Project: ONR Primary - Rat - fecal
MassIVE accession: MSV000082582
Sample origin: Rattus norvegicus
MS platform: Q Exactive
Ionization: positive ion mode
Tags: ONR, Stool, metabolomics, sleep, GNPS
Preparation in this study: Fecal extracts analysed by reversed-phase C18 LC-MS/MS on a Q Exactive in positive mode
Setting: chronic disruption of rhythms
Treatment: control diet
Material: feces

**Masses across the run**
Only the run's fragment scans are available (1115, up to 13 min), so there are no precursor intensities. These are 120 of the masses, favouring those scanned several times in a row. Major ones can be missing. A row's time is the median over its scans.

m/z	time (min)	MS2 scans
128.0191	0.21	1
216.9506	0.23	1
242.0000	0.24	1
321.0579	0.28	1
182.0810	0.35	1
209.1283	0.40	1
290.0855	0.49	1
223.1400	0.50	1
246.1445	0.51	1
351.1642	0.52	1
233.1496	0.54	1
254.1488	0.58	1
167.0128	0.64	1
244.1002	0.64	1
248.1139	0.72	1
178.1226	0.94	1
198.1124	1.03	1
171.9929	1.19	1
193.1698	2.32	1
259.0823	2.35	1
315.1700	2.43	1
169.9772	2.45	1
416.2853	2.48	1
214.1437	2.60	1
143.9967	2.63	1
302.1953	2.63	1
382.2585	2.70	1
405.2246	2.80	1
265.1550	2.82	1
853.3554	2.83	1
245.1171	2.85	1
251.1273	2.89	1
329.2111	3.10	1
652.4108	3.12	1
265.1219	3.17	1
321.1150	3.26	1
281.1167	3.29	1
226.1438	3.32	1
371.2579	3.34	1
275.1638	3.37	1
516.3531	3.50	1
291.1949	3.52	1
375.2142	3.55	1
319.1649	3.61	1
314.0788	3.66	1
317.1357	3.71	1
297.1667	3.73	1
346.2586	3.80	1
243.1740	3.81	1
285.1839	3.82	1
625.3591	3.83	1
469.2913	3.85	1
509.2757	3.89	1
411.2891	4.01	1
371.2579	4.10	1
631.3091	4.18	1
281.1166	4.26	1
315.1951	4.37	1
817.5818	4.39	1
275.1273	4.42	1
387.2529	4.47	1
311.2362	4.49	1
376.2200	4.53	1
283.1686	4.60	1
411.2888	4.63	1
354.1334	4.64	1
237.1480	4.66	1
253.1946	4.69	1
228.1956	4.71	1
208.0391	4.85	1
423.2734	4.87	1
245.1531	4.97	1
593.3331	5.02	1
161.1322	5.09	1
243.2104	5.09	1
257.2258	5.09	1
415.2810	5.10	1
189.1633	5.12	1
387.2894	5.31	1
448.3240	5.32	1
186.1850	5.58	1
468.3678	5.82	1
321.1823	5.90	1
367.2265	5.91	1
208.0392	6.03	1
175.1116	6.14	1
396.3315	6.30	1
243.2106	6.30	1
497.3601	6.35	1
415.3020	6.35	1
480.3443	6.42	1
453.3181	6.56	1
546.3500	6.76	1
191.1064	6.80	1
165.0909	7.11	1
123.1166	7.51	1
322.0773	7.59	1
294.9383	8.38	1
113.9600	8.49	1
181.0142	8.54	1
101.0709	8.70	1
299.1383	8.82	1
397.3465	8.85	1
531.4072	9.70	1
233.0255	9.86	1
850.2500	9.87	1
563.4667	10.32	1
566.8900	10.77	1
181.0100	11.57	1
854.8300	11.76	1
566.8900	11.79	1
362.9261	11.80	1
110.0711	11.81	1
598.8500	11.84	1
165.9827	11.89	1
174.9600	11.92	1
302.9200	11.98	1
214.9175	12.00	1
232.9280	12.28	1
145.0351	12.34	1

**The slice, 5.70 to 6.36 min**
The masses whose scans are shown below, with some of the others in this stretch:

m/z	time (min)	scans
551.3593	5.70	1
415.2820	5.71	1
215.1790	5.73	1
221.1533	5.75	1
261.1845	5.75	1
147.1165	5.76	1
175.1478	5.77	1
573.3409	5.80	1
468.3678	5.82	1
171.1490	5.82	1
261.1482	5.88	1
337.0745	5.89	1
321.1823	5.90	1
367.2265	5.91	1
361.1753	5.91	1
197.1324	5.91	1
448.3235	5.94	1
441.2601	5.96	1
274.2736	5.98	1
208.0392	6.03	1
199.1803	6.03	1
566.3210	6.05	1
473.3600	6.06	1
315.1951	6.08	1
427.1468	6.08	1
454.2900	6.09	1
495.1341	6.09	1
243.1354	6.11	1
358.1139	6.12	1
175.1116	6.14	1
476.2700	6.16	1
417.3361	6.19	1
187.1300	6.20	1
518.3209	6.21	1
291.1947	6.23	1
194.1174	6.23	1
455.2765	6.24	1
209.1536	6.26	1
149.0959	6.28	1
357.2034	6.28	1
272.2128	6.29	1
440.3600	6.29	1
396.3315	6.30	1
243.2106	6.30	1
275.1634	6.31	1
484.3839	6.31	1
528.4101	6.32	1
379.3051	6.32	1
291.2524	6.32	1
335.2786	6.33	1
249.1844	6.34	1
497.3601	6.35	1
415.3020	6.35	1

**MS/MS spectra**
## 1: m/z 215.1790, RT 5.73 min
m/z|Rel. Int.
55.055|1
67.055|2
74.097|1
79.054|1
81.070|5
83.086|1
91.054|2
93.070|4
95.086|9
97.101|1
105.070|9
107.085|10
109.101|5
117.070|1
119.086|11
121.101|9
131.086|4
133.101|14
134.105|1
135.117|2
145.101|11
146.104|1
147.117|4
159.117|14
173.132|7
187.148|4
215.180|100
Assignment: Composition C16H23+; not identified further.
Fragment ions: 67.055 = C5H7+; 79.054 = C6H7+; 81.070 = C6H9+; 83.086 = C6H11+; 91.054 = C7H7+; 93.070 = C7H9+; 95.086 = C7H11+; 105.070 = C8H9+; 107.085 = C8H11+; 109.101 = C8H13+; 117.070 = C9H9+; 119.086 = C9H11+; 121.101 = C9H13+; 131.086 = C10H11+; 133.101 = C10H13+; 135.117 = C10H15+; 145.101 = C11H13+; 147.117 = C11H15+; 159.117 = C12H15+; 173.132 = C13H17+; 187.148 = C14H19+; 215.180 = precursor

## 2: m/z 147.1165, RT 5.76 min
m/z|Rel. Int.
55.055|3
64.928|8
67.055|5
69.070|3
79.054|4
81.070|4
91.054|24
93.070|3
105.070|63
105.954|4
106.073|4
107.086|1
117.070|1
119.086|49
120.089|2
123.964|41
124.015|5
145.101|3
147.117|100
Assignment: Composition C11H15+; not identified further.
Fragment ions: 55.055 = C4H7+; 67.055 = C5H7+; 69.070 = C5H9+; 79.054 = C6H7+; 81.070 = C6H9+; 91.054 = C7H7+; 93.070 = C7H9+; 105.070 = C8H9+; 119.086 = C9H11+; 147.117 = precursor

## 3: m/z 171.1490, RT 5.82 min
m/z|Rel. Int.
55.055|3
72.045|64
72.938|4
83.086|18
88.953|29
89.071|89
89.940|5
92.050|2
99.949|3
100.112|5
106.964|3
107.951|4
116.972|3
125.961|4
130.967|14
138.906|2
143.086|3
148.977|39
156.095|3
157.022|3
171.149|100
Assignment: Composition C9H19N2O+; not identified further.
Ranked candidates for C9H18N2O [M+H]+: 3-Cyclohexyl-1,1-dimethylurea, CN(C)C(=O)NC1CCCCC1: 37%; something else: 63%
Fragment ions: 72.045 = C3H6NO+; 83.086 = C6H11+; 89.071 = C3H9N2O+; 100.112 = C6H14N+; 171.149 = precursor

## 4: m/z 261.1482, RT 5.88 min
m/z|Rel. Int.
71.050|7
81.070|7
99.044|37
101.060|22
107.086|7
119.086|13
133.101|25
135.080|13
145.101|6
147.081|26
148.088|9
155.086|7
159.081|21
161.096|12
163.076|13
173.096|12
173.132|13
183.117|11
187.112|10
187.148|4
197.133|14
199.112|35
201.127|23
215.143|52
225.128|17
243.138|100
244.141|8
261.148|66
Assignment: C16H21O3+; most likely C16H20O3 as [M+H]+. No structure assigned.
Ranked candidates: CC(O)C=CC1C=CC(=O)C1=CCCCCCC(=O)O as [M+H-H2O]+: 5%; CC=CCC1C=CC(=O)C1=CCC1CCCC(=O)O1 as [M+H]+: 5%; something else: 90%
Fragment ions: 71.050 = C4H7O+; 81.070 = C6H9+; 99.044 = C5H7O2+; 101.060 = C5H9O2+; 107.086 = C8H11+; 119.086 = C9H11+; 133.101 = C10H13+; 135.080 = C9H11O+; 145.101 = C11H13+; 147.081 = C10H11O+; 155.086 = C12H11+; 159.081 = C11H11O+; 161.096 = C11H13O+; 163.076 = C10H11O2+; 173.096 = C12H13O+; 173.132 = C13H17+; 183.117 = C14H15+; 187.112 = C13H15O+; 197.133 = C15H17+; 199.112 = C14H15O+; 201.127 = C14H17O+; 215.143 = C15H19O+; 225.128 = C16H17O+; 243.138 = C16H19O2+; 261.148 = precursor

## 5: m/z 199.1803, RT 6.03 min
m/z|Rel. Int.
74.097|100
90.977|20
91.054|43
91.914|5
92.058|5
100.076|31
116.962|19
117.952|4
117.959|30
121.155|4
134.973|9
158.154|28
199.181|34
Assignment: C11H23N2O+; most likely C11H22N2O as [M+H]+. No structure assigned.
Ranked candidates for C11H22N2O [M+H]+: 3-cyclohexyl-1,1-diethylurea, CCN(CC)C(=O)NC1CCCCC1: 38%; something else: 62%
Fragment ions: 74.097 = C4H12N+; 91.054 = C7H7+; 100.076 = C5H10NO+; 158.154 = C9H20NO+; 199.181 = precursor

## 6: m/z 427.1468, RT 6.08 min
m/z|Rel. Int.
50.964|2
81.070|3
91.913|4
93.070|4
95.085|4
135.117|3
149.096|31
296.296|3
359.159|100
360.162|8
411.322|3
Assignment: Ranked ion formulas (unconfirmed): C26H23N2O2S+ 0.65. If right, neutral C26H22N2O2S, [M+H]+. If C26H23N2O2S+: assigned ions: 149.096 C10H13O+, 95.085 C7H11+.

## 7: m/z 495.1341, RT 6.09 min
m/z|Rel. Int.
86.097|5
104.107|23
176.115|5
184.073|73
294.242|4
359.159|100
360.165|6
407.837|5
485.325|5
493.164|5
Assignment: Low-mass fragments fit 104.107 C5H14NO+, 86.097 C5H12N+.

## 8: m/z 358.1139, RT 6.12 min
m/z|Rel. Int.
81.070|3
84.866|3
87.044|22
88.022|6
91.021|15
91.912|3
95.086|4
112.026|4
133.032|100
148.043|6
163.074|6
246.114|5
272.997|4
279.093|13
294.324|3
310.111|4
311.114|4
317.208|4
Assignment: Low-mass fragments fit 87.044 C4H7O2+. Ranked ion formulas (unconfirmed): C16H24NO4S2+ 0.30.

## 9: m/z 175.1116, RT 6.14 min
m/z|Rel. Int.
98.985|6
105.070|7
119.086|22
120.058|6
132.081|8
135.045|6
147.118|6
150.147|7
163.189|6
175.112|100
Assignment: Best ion formula, uncertain: C12H15O+.

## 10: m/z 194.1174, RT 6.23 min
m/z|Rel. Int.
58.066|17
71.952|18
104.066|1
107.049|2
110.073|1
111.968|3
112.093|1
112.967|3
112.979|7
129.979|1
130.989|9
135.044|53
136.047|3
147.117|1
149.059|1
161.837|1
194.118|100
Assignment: C11H16NO2+; most likely C11H16NO2 as [M]+. No structure assigned.
Ranked candidates for C11H16NO2 [M]+: (4-carboxyphenyl)methyl-trimethylazanium, C[N+](C)(C)Cc1ccc(C(=O)O)cc1: 48%; (3-carboxyphenyl)methyl-trimethylazanium, C[N+](C)(C)Cc1cccc(C(=O)O)c1: 3%; something else: 49%
Fragment ions: 58.066 = C3H8N+; 107.049 = C7H7O+; 135.044 = C8H7O2+; 194.118 = precursor

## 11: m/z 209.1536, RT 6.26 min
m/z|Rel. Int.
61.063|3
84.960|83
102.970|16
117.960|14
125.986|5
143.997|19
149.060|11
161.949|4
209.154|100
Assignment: Composition C13H21O2+; not identified further. This scan alone may not settle the call. Some main peaks are unassigned, so the spectrum may be mixed.

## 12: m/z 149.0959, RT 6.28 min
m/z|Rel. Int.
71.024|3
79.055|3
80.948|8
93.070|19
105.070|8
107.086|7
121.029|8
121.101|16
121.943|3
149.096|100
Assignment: Composition C10H13O+; not identified further.
Ranked candidates for C10H12O [M+H]+: Mesitaldehyde, Cc1cc(C)c(C=O)c(C)c1: 9%; Cuminaldehyde, CC(C)c1ccc(C=O)cc1: 3%; 2,4,5-trimethylbenzaldehyde, Cc1cc(C)c(C=O)cc1C: 3%; something else: 85%
Fragment ions: 79.055 = C6H7+; 93.070 = C7H9+; 105.070 = C8H9+; 107.086 = C8H11+; 121.101 = C9H13+; 149.096 = precursor

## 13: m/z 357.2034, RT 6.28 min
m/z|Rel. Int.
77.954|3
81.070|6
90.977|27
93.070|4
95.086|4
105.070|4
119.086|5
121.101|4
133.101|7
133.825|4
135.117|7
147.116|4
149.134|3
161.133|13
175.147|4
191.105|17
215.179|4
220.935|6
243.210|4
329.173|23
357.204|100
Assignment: C20H30NaO4+; most likely C20H30O4 as [M+Na]+. No structure assigned. This scan alone may not settle the call.
Fragment ions: 81.070 = C6H9+; 93.070 = C7H9+; 95.086 = C7H11+; 105.070 = C8H9+; 119.086 = C9H11+; 121.101 = C9H13+; 133.101 = C10H13+; 135.117 = C10H15+; 147.116 = C11H15+; 161.133 = C12H17+; 191.105 = C10H16NaO2+; 215.179 = C16H23+; 329.173 = C18H26NaO4+; 357.204 = precursor

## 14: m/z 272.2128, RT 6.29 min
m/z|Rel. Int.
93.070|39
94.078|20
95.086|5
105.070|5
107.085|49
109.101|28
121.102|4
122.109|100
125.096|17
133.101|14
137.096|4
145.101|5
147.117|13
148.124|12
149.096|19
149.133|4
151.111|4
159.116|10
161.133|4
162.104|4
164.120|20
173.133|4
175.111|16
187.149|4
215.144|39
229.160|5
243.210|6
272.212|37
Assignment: Low-mass fragments fit 159.116 C12H15+, 147.117 C11H15+, 145.101 C11H13+, 133.101 C10H13+, 109.101 C8H13+, 107.085 C8H11+, 105.070 C8H9+, 93.070 C7H9+.

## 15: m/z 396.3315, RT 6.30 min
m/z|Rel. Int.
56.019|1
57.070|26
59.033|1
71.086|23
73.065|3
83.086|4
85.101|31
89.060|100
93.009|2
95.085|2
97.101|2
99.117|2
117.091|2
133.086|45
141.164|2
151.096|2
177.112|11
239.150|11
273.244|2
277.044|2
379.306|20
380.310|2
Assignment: Tentatively 2-[2-[2-[2-(2-decoxyethoxy)ethoxy]ethoxy]ethoxy]ethanol, CCCCCCCCCCOCCOCCOCCOCCOCCO or a related isomer (C20H42O6, [M+NH4]+).
Fragment ions: 57.070 = C4H9+; 71.086 = C5H11+; 85.101 = C6H13+; 89.060 = C4H9O2+; 133.086 = C6H13O3+; 177.112 = C8H17O4+; 239.150 = C10H23O6+; 379.306 = C20H43O6+

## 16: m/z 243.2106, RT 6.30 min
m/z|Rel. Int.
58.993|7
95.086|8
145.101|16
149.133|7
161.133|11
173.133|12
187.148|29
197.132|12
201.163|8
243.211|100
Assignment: Composition C18H27+; not identified further.
Ranked candidates: CC(C=CC1=C(C)CCCC1(C)C)=CC=CC(C)O as [M+H-H2O]+: 11%; 5-methyltetracyclo[7.5.3.01,10.04,9]heptadeca-2,7-diene, CC1CC=CC23CCCC4(C=CC12)CCCCC43 as [M+H]+: 3%; something else: 86%
Fragment ions: 95.086 = C7H11+; 145.101 = C11H13+; 149.133 = C11H17+; 161.133 = C12H17+; 173.133 = C13H17+; 187.148 = C14H19+; 243.211 = precursor

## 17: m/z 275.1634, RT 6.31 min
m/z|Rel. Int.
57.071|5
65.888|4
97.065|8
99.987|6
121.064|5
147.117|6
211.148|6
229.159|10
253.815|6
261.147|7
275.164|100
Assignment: C17H23O3+; most likely C17H22O3 as [M+H]+. No structure assigned.
Fragment ions: 57.071 = C4H9+; 97.065 = C6H9O+; 147.117 = C11H15+; 211.148 = C16H19+; 229.159 = C16H21O+; 275.164 = precursor

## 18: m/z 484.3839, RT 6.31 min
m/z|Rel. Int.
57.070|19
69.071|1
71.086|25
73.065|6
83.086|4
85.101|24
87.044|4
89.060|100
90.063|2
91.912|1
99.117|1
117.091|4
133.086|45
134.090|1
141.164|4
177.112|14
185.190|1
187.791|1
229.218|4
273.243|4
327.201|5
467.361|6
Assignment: Tentatively CCCCCCCCCCOCCOCCOCCOCCOCCOCCOCCO or a related isomer (C24H50O8, [M+NH4]+).
Fragment ions: 57.070 = C4H9+; 71.086 = C5H11+; 73.065 = C4H9O+; 85.101 = C6H13+; 87.044 = C4H7O2+; 89.060 = C4H9O2+; 133.086 = C6H13O3+; 177.112 = C8H17O4+; 327.201 = C14H31O8+

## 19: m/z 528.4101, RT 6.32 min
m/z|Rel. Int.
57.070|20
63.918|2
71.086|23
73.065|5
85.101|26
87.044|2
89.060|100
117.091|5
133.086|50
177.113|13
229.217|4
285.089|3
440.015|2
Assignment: Likely CCCCCCCCCCOCCOCCOCCOCCOCCOCCOCCOCCO or a close isomer (C26H54O9, [M+NH4]+).
Fragment ions: 57.070 = C4H9+; 71.086 = C5H11+; 73.065 = C4H9O+; 85.101 = C6H13+; 89.060 = C4H9O2+; 117.091 = C6H13O2+; 133.086 = C6H13O3+; 177.113 = C8H17O4+; 229.217 = C14H29O2+

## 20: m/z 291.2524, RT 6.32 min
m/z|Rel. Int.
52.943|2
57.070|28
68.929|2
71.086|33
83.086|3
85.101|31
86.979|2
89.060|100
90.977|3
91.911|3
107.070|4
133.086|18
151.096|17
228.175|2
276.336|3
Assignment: Tentatively 2-[2-(2-decoxyethoxy)ethoxy]ethanol, CCCCCCCCCCOCCOCCOCCO or a related isomer (C16H34O4, [M+H]+).
Fragment ions: 57.070 = C4H9+; 71.086 = C5H11+; 85.101 = C6H13+; 107.070 = C4H11O3+; 151.096 = C6H15O4+

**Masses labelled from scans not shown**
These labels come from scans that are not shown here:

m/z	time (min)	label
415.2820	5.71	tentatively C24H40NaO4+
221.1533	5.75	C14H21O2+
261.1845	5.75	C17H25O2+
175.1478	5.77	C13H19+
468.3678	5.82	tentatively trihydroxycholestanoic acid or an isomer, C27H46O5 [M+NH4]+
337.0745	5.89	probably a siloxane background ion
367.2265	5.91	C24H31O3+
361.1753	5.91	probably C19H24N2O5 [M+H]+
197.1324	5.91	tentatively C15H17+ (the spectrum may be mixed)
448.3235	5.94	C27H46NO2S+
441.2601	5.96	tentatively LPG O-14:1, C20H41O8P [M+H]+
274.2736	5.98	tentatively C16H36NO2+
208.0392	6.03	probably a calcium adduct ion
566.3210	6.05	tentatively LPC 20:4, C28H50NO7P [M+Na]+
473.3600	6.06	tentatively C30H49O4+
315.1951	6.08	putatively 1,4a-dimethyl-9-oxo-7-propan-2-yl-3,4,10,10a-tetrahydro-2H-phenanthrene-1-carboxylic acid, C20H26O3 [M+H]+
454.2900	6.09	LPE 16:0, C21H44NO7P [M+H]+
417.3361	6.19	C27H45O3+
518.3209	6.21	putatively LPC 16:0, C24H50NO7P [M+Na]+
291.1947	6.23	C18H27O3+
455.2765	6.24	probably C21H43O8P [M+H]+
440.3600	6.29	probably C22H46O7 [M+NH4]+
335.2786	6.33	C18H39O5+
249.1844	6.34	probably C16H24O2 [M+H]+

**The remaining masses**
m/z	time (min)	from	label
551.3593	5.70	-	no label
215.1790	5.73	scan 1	C16H23+
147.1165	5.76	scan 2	C11H15+
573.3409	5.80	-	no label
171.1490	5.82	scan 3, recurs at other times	C9H19N2O+ (perhaps background, or a peak's tail)
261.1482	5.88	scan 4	probably C16H20O3 [M+H]+
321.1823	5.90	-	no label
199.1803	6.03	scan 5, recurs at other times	probably C11H22N2O [M+H]+ (perhaps background, or a peak's tail)
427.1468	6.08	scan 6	no label
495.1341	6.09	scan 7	no label
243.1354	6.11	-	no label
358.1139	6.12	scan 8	no label
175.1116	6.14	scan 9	tentatively C12H15O+
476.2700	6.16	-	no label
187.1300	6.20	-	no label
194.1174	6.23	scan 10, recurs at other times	probably C11H16NO2 [M]+ (perhaps background, or a peak's tail)
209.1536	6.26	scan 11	probably C13H21O2+ (the spectrum may be mixed)
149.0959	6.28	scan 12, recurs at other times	C10H13O+ (perhaps background, or a peak's tail)
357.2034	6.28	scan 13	probably C20H30O4 [M+Na]+
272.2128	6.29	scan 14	no label
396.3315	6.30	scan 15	tentatively 2-[2-[2-[2-(2-decoxyethoxy)ethoxy]ethoxy]ethoxy]ethanol or an isomer, C20H42O6 [M+NH4]+, usually a lab contaminant
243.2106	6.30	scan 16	C18H27+
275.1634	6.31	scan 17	probably C17H22O3 [M+H]+
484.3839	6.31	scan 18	tentatively CCCCCCCCCCOCCOCCOCCOCCOCCOCCOCCO or an isomer, C24H50O8 [M+NH4]+, usually a lab contaminant
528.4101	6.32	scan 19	likely CCCCCCCCCCOCCOCCOCCOCCOCCOCCOCCOCCO or an isomer, C26H54O9 [M+NH4]+, usually a lab contaminant
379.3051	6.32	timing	probably [M+H]+ of the molecule that gives 396.3315 (C20H42O6), usually a lab contaminant
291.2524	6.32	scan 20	tentatively 2-[2-(2-decoxyethoxy)ethoxy]ethanol or an isomer, C16H34O4 [M+H]+, usually a lab contaminant
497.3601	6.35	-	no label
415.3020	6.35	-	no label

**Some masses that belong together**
- At 6.30 min, 2 masses probably come from one molecule, tentatively 2-[2-[2-[2-(2-decoxyethoxy)ethoxy]ethoxy]ethoxy]ethanol or an isomer (C20H42O6), usually a lab contaminant: 396.3315 [M+NH4]+ and 379.3051 [M+H]+.